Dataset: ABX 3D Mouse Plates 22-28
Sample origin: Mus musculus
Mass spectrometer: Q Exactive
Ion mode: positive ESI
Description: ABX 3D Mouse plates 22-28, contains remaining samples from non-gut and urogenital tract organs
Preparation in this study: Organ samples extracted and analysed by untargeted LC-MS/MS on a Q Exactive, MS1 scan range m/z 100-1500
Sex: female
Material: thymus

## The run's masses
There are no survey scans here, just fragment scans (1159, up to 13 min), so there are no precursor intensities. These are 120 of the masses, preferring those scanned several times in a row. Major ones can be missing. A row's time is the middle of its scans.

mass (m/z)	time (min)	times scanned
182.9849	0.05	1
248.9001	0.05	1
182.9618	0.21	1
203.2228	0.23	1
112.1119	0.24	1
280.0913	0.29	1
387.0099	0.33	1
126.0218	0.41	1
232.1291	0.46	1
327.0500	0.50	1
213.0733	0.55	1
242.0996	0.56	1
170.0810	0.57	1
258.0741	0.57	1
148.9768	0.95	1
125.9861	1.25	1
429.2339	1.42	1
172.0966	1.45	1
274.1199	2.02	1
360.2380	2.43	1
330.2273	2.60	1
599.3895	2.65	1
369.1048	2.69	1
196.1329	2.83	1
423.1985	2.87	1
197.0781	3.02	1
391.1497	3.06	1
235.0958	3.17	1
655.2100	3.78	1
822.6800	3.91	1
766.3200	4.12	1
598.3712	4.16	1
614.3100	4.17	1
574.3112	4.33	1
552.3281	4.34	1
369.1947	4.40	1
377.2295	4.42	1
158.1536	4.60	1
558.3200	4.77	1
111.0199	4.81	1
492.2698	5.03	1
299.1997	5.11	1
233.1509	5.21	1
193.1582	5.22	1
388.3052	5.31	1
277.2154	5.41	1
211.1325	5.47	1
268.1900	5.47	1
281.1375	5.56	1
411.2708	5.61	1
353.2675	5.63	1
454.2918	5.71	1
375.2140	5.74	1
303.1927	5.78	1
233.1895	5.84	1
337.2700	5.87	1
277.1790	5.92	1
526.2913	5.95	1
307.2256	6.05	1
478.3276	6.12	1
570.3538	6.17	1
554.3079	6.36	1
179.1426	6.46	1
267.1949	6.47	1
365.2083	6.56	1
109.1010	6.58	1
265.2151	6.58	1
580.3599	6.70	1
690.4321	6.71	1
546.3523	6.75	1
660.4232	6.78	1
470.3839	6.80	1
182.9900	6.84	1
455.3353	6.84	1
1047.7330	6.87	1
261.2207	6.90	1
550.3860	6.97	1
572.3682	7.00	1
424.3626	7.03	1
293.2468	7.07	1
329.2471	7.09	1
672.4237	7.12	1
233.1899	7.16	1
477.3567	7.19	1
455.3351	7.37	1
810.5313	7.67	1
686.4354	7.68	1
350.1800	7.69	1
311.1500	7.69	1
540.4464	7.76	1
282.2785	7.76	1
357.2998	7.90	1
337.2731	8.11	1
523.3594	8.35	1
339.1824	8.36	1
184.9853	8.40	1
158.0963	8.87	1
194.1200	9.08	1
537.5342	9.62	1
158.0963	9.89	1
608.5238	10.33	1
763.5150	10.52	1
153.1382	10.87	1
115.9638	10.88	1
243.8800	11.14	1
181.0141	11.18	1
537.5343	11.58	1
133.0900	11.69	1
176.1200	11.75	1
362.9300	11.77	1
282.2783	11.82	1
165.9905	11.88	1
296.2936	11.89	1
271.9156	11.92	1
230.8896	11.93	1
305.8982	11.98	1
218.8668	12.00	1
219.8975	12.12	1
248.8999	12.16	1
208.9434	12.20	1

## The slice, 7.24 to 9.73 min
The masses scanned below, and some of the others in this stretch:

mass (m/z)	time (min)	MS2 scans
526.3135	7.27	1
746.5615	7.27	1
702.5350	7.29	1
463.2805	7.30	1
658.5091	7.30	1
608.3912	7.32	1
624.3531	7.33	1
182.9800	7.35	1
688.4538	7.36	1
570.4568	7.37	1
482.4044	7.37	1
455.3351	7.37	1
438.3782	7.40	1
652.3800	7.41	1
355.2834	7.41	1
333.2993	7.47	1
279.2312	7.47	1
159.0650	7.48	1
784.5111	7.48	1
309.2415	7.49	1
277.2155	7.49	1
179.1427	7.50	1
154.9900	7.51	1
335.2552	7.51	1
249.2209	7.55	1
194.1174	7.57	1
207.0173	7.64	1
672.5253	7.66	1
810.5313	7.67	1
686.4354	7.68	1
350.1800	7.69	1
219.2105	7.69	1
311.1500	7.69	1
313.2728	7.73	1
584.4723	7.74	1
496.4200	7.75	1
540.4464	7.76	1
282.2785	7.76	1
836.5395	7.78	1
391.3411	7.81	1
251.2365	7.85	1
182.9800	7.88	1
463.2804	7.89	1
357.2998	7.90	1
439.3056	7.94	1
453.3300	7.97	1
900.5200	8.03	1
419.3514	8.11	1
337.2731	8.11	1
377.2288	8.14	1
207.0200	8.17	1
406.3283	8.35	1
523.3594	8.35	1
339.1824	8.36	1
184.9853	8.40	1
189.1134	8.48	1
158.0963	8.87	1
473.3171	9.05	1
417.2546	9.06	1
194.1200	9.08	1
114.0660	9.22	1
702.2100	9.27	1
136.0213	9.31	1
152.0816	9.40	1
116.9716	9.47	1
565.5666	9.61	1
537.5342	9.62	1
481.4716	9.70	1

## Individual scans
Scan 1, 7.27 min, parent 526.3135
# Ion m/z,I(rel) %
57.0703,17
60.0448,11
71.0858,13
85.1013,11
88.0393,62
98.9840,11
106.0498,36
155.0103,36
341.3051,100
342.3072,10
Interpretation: A weak lead: LPS 18:0, C24H48NO9P, [M+H]+. (p = 0.69).
Peaks: 341.3051 = C21H41O3+ | 155.0103 = C3H8O5P+ | 106.0498 = C3H8NO3+ | 98.9840 = H4O4P+ | 88.0393 = C3H6NO2+ | 85.1013 = C6H13+ | 71.0858 = C5H11+ | 60.0448 = C2H6NO+ | 57.0703 = C4H9+

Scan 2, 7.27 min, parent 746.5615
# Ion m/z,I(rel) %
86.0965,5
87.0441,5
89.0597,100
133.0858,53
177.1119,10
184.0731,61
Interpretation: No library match. No formula scored well. Low-mass fragments fit 133.0858 C6H13O3+, 89.0597 C4H9O2+, 87.0441 C4H7O2+.

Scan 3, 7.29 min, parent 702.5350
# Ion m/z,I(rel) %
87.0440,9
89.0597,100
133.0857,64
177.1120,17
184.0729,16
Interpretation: Ion C35H76NO12+, likely [M+NH4]+ of C35H72O12; structure open. (p = 0.85).
Candidates for C35H72O12 [M+NH4]+, with the chance of each: CCCCCCCCCCCCCOCCOCCOCCOCCOCCOCCOCCOCCOCCOCCOCCO 0.46 | CC(C)CCCCCCCCCCOCCOCCOCCOCCOCCOCCOCCOCCOCCOCCOCCO 0.04 | none of these 0.50
Peaks: 177.1120 = C8H17O4+ | 133.0857 = C6H13O3+ | 89.0597 = C4H9O2+ | 87.0440 = C4H7O2+

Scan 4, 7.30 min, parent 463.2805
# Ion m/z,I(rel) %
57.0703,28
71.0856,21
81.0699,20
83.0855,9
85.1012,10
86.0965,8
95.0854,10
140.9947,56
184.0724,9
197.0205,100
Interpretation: Tentative composition C23H44O7P+. Another ion of the same compound would help confirm this. (p = 0.74).
Peaks: 197.0205 = C5H10O6P+ | 140.9947 = C2H6O5P+ | 95.0854 = C7H11+ | 85.1012 = C6H13+ | 83.0855 = C6H11+ | 81.0699 = C6H9+ | 71.0856 = C5H11+ | 57.0703 = C4H9+

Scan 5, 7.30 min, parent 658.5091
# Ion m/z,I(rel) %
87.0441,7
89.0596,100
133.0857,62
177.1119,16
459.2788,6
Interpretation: Ion C33H72NO11+, likely [M+NH4]+ of C33H68O11; structure open. (p = 0.78).
Candidates for C33H68O11 [M+NH4]+, with the chance of each: C13-Alcohol-10-ethoxylate, CCCCCCCCCCCCCOCCOCCOCCOCCOCCOCCOCCOCCOCCOCCO 0.23 | CCCCCCCCCCCC(C)OCCOCCOCCOCCOCCOCCOCCOCCOCCOCCO 0.20 | CC(C)CCCCCCCCCCOCCOCCOCCOCCOCCOCCOCCOCCOCCOCCO 0.05 | none of these 0.52
Peaks: 459.2788 = C20H43O11+ | 177.1119 = C8H17O4+ | 133.0857 = C6H13O3+ | 89.0596 = C4H9O2+ | 87.0441 = C4H7O2+

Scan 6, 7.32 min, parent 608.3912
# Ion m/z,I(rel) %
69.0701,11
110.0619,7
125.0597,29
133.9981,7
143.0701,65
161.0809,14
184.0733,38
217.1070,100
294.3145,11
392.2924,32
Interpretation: A weak lead: PC 22:1;O, C30H58NO9P, [M+H]+. A better scan would help confirm this. (p = 0.74).
Peaks: 392.2924 = C20H43NO4P+ | 294.3145 = C20H40N+ | 217.1070 = C10H17O5+ | 184.0733 = C5H15NO4P+ | 161.0809 = C7H13O4+ | 143.0701 = C7H11O3+ | 125.0597 = C7H9O2+ | 69.0701 = C5H9+

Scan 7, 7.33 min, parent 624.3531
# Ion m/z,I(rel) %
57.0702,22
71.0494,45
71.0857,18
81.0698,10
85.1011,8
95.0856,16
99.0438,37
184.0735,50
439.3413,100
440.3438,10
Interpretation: A weak lead: PS 23:1;O, C29H54NO11P, [M+H]+. (p = 0.72).
Peaks: 439.3413 = C26H47O5+ | 184.0735 = C5H15NO4P+ | 99.0438 = C5H7O2+ | 95.0856 = C7H11+ | 85.1011 = C6H13+ | 81.0698 = C6H9+ | 71.0857 = C5H11+ | 71.0494 = C4H7O+ | 57.0702 = C4H9+

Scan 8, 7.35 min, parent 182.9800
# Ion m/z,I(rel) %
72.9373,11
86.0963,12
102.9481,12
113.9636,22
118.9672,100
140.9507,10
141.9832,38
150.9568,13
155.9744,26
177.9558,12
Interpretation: Reads as inorganic or metal-containing ion. (p = 0.80)

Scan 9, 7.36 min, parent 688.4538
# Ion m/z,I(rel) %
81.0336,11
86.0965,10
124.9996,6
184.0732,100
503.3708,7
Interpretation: Tentative composition C36H67NO9P+. (p = 0.88).
Peaks: 503.3708 = C31H51O5+ | 184.0732 = C5H15NO4P+ | 124.9996 = C2H6O4P+ | 86.0965 = C5H12N+ | 81.0336 = C5H5O+

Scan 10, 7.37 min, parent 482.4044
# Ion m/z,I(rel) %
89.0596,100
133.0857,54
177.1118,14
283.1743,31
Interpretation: Ion C25H56NO7+, likely [M+NH4]+ of C25H52O7; structure open. (p = 0.89). Class: Organooxygen compounds.
Candidates for C25H52O7 [M+NH4]+, with the chance of each: CCCCCCCCCCCCCOCCOCCOCCOCCOCCOCCO 0.27 | CCCCCCCCCCCC(C)OCCOCCOCCOCCOCCOCCO (in silico) 0.08 | none of these 0.65
Peaks: 283.1743 = C12H27O7+

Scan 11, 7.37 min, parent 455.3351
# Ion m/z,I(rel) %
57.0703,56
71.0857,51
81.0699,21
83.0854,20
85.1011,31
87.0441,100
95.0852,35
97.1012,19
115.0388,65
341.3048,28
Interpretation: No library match. Candidate ion formulas, none certain: C26H47O6+ 0.59. If right, neutral C26H46O6, [M+H]+. If C26H47O6+: peaks explained: 341.3048 C21H41O3+, 115.0388 C5H7O3+, 97.1012 C7H13+, 95.0852 C7H11+, 87.0441 C4H7O2+, 85.1011 C6H13+, 83.0854 C6H11+, 81.0699 C6H9+, 71.0857 C5H11+, 57.0703 C4H9+.

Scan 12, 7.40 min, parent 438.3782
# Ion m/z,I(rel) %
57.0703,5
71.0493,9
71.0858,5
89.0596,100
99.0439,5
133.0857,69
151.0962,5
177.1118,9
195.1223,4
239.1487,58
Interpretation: Ion C23H52NO6+, likely [M+NH4]+ of C23H48O6; structure open. (p = 0.90).
Candidates for C23H48O6 [M+NH4]+, with the chance of each: 2-[2-[2-[2-(2-tridecoxyethoxy)ethoxy]ethoxy]ethoxy]ethanol, CCCCCCCCCCCCCOCCOCCOCCOCCOCCO 0.13 | CCCCCCCCCCCC(C)OCCOCCOCCOCCOCCO (in silico) 0.08 | CCCCCCCC(CCCCC)OCCOCCOCCOCCOCCO 0.03 | none of these 0.76
Peaks: 239.1487 = C10H23O6+ | 195.1223 = C8H19O5+ | 151.0962 = C6H15O4+ | 99.0439 = C5H7O2+ | 71.0858 = C5H11+ | 71.0493 = C4H7O+ | 57.0703 = C4H9+

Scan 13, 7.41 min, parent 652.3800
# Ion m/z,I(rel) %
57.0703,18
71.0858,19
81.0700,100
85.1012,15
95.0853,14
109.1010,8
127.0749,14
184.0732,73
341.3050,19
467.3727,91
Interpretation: A weak lead: PS 25:1;O, C31H58NO11P, [M+H]+. (p = 0.86).
Peaks: 467.3727 = C28H51O5+ | 341.3050 = C21H41O3+ | 184.0732 = C5H15NO4P+ | 127.0749 = C7H11O2+ | 109.1010 = C8H13+ | 95.0853 = C7H11+ | 85.1012 = C6H13+ | 81.0700 = C6H9+ | 71.0858 = C5H11+ | 57.0703 = C4H9+

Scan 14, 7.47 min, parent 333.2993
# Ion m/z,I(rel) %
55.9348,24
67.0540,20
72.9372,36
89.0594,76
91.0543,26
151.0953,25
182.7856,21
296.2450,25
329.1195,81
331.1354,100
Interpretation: Tentative composition C19H41O4+.

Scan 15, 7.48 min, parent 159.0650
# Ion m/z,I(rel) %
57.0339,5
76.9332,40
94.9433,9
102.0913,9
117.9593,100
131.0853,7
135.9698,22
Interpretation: Reads as inorganic or metal-containing ion. A better scan would help confirm this. (p = 0.78)

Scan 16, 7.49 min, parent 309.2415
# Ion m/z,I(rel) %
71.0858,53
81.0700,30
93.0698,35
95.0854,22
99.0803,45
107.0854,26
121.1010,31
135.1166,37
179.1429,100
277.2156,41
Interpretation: A weak lead: FA 18:3;O methyl ester, C19H32O3, [M+H]+. (p = 0.65).
Peaks: 277.2156 = C18H29O2+ loss of CH4O | 179.1429 = C12H19O+ | 135.1166 = C10H15+ | 121.1010 = C9H13+ | 107.0854 = C8H11+ | 99.0803 = C6H11O+ | 95.0854 = C7H11+ | 93.0698 = C7H9+ | 81.0700 = C6H9+ | 71.0858 = C5H11+

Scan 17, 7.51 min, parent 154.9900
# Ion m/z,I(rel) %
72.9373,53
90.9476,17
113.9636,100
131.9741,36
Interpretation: Reads as inorganic or metal-containing ion. (p = 0.80)

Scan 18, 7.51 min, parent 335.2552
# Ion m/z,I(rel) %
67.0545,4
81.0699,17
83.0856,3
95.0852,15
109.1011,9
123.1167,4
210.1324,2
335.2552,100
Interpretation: Tentative composition C19H36NaO3+. (p = 0.64).
Peaks: 335.2552 = C19H36NaO3+ (precursor) | 123.1167 = C9H15+ | 109.1011 = C8H13+ | 95.0852 = C7H11+ | 83.0856 = C6H11+ | 81.0699 = C6H9+ | 67.0545 = C5H7+

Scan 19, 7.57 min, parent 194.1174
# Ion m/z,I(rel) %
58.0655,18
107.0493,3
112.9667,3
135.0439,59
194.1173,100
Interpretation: Tentatively (4-carboxyphenyl)methyl-trimethylazanium, C[N+](C)(C)Cc1ccc(C(=O)O)cc1 (C11H16NO2, [M]+). (p = 0.58).
Candidates for C11H16NO2 [M]+, with the chance of each: (4-carboxyphenyl)methyl-trimethylazanium, C[N+](C)(C)Cc1ccc(C(=O)O)cc1 0.58 | (3-carboxyphenyl)methyl-trimethylazanium, C[N+](C)(C)Cc1cccc(C(=O)O)c1 0.06 | none of these 0.36
Peaks: 194.1173 = C11H16NO2+ (precursor) | 135.0439 = C8H7O2+ loss of C3H9N | 107.0493 = C7H7O+ loss of C4H9NO | 58.0655 = C3H8N+

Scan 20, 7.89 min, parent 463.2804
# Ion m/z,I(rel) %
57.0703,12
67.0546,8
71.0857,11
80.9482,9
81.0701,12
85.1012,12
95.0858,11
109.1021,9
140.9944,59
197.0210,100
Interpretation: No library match. Candidate ion formulas, none certain: C23H44O7P+ 0.38. Low-mass fragments fit 95.0858 C7H11+, 85.1012 C6H13+, 81.0701 C6H9+, 71.0857 C5H11+, 67.0546 C5H7+, 57.0703 C4H9+.

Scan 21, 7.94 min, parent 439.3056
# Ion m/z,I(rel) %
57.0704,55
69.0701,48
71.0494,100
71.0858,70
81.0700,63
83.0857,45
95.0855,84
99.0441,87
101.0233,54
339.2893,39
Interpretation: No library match. No formula scored well. Low-mass fragments fit 101.0233 C4H5O3+, 99.0441 C5H7O2+, 95.0855 C7H11+, 83.0857 C6H11+, 81.0700 C6H9+, 71.0858 C5H11+, 71.0494 C4H7O+, 69.0701 C5H9+, 57.0704 C4H9+.

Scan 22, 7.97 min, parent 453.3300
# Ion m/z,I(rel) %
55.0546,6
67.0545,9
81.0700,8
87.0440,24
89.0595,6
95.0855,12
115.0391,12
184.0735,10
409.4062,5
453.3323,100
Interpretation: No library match. Candidate ion formulas, none certain: C25H45N2O5+ 0.12. Low-mass fragments fit 115.0391 C5H7O3+, 95.0855 C7H11+, 89.0595 C4H9O2+, 87.0440 C4H7O2+, 81.0700 C6H9+, 67.0545 C5H7+, 55.0546 C4H7+.

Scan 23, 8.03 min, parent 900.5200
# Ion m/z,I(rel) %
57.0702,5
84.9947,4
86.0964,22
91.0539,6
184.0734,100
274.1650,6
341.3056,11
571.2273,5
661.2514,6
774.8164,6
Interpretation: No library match. No formula scored well. Low-mass fragments fit 91.0539 C7H7+, 86.0964 C5H12N+, 57.0702 C4H9+.

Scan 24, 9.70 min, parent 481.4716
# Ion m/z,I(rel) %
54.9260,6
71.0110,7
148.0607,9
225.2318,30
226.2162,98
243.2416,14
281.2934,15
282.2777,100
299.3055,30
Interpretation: Ion C30H61N2O2+, likely [M+H]+ of C30H60N2O2; structure open. (p = 0.95).
Candidates for C30H60N2O2 [M+H]+, with the chance of each: CCCCCCCCCCCCCCCC(=O)NCCNC(=O)CCCCCCCCCCC (in silico) 0.18 | none of these 0.82
Peaks: 299.3055 = C18H39N2O+ | 226.2162 = C14H28NO+ | 225.2318 = C14H29N2+

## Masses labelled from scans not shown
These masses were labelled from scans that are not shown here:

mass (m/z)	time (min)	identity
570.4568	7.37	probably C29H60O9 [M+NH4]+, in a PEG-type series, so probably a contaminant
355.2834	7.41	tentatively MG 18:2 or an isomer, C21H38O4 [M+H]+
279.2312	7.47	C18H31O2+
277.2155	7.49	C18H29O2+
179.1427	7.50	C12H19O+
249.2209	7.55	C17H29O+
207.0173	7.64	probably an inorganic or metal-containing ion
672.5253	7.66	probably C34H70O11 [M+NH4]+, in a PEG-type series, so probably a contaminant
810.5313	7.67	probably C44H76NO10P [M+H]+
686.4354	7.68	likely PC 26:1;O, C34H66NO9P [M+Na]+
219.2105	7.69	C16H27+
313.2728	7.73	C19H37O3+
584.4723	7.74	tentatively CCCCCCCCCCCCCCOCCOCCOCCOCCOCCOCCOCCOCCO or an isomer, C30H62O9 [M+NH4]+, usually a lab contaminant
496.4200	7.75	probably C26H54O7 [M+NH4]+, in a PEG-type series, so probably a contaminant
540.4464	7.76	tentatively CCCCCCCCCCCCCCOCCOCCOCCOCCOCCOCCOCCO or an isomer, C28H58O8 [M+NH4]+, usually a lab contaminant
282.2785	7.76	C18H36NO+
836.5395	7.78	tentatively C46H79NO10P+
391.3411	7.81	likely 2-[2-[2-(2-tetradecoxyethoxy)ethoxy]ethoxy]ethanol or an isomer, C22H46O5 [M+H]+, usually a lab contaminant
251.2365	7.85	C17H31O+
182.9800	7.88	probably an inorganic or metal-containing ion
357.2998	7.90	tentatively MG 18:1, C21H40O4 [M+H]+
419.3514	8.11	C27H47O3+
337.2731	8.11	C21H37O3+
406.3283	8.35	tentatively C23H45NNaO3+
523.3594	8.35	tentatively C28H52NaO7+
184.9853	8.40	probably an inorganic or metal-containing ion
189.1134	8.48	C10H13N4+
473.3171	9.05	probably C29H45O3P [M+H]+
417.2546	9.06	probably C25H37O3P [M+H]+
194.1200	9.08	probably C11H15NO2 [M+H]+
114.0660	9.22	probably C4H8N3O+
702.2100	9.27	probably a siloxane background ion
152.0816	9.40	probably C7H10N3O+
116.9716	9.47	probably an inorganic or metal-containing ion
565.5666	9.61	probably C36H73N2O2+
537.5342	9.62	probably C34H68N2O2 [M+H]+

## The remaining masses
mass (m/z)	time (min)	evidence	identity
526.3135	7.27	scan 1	tentatively LPS 18:0, C24H48NO9P [M+H]+
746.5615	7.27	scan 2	not assigned
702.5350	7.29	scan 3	probably C35H72O12 [M+NH4]+
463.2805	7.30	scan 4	tentatively C23H44O7P+
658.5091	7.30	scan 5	probably C33H68O11 [M+NH4]+
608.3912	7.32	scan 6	tentatively PC 22:1;O, C30H58NO9P [M+H]+
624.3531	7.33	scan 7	tentatively PS 23:1;O, C29H54NO11P [M+H]+
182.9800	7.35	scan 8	probably an inorganic or metal-containing ion
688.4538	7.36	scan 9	tentatively C36H67NO9P+
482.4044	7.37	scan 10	probably C25H52O7 [M+NH4]+, in a PEG-type series, so probably a contaminant
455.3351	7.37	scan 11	not assigned
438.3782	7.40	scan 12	probably C23H48O6 [M+NH4]+, in a PEG-type series, so probably a contaminant
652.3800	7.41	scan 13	tentatively PS 25:1;O, C31H58NO11P [M+H]+
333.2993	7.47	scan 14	tentatively C19H41O4+
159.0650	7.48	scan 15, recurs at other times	probably an inorganic or metal-containing ion (perhaps background, or a peak's tail)
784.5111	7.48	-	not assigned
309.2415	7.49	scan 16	tentatively FA 18:3;O methyl ester, C19H32O3 [M+H]+
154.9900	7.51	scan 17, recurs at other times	probably an inorganic or metal-containing ion (perhaps background, or a peak's tail)
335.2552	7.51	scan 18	tentatively C19H36NaO3+
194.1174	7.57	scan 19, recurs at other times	tentatively (4-carboxyphenyl)methyl-trimethylazanium, C11H16NO2 [M]+, usually a lab contaminant (perhaps background, or a peak's tail)
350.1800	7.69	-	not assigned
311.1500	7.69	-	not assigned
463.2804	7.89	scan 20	not assigned
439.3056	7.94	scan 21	not assigned
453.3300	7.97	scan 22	not assigned
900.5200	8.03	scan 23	not assigned
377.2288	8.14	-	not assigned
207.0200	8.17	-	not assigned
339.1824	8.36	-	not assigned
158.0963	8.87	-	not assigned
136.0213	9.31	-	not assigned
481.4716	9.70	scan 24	probably C30H60N2O2 [M+H]+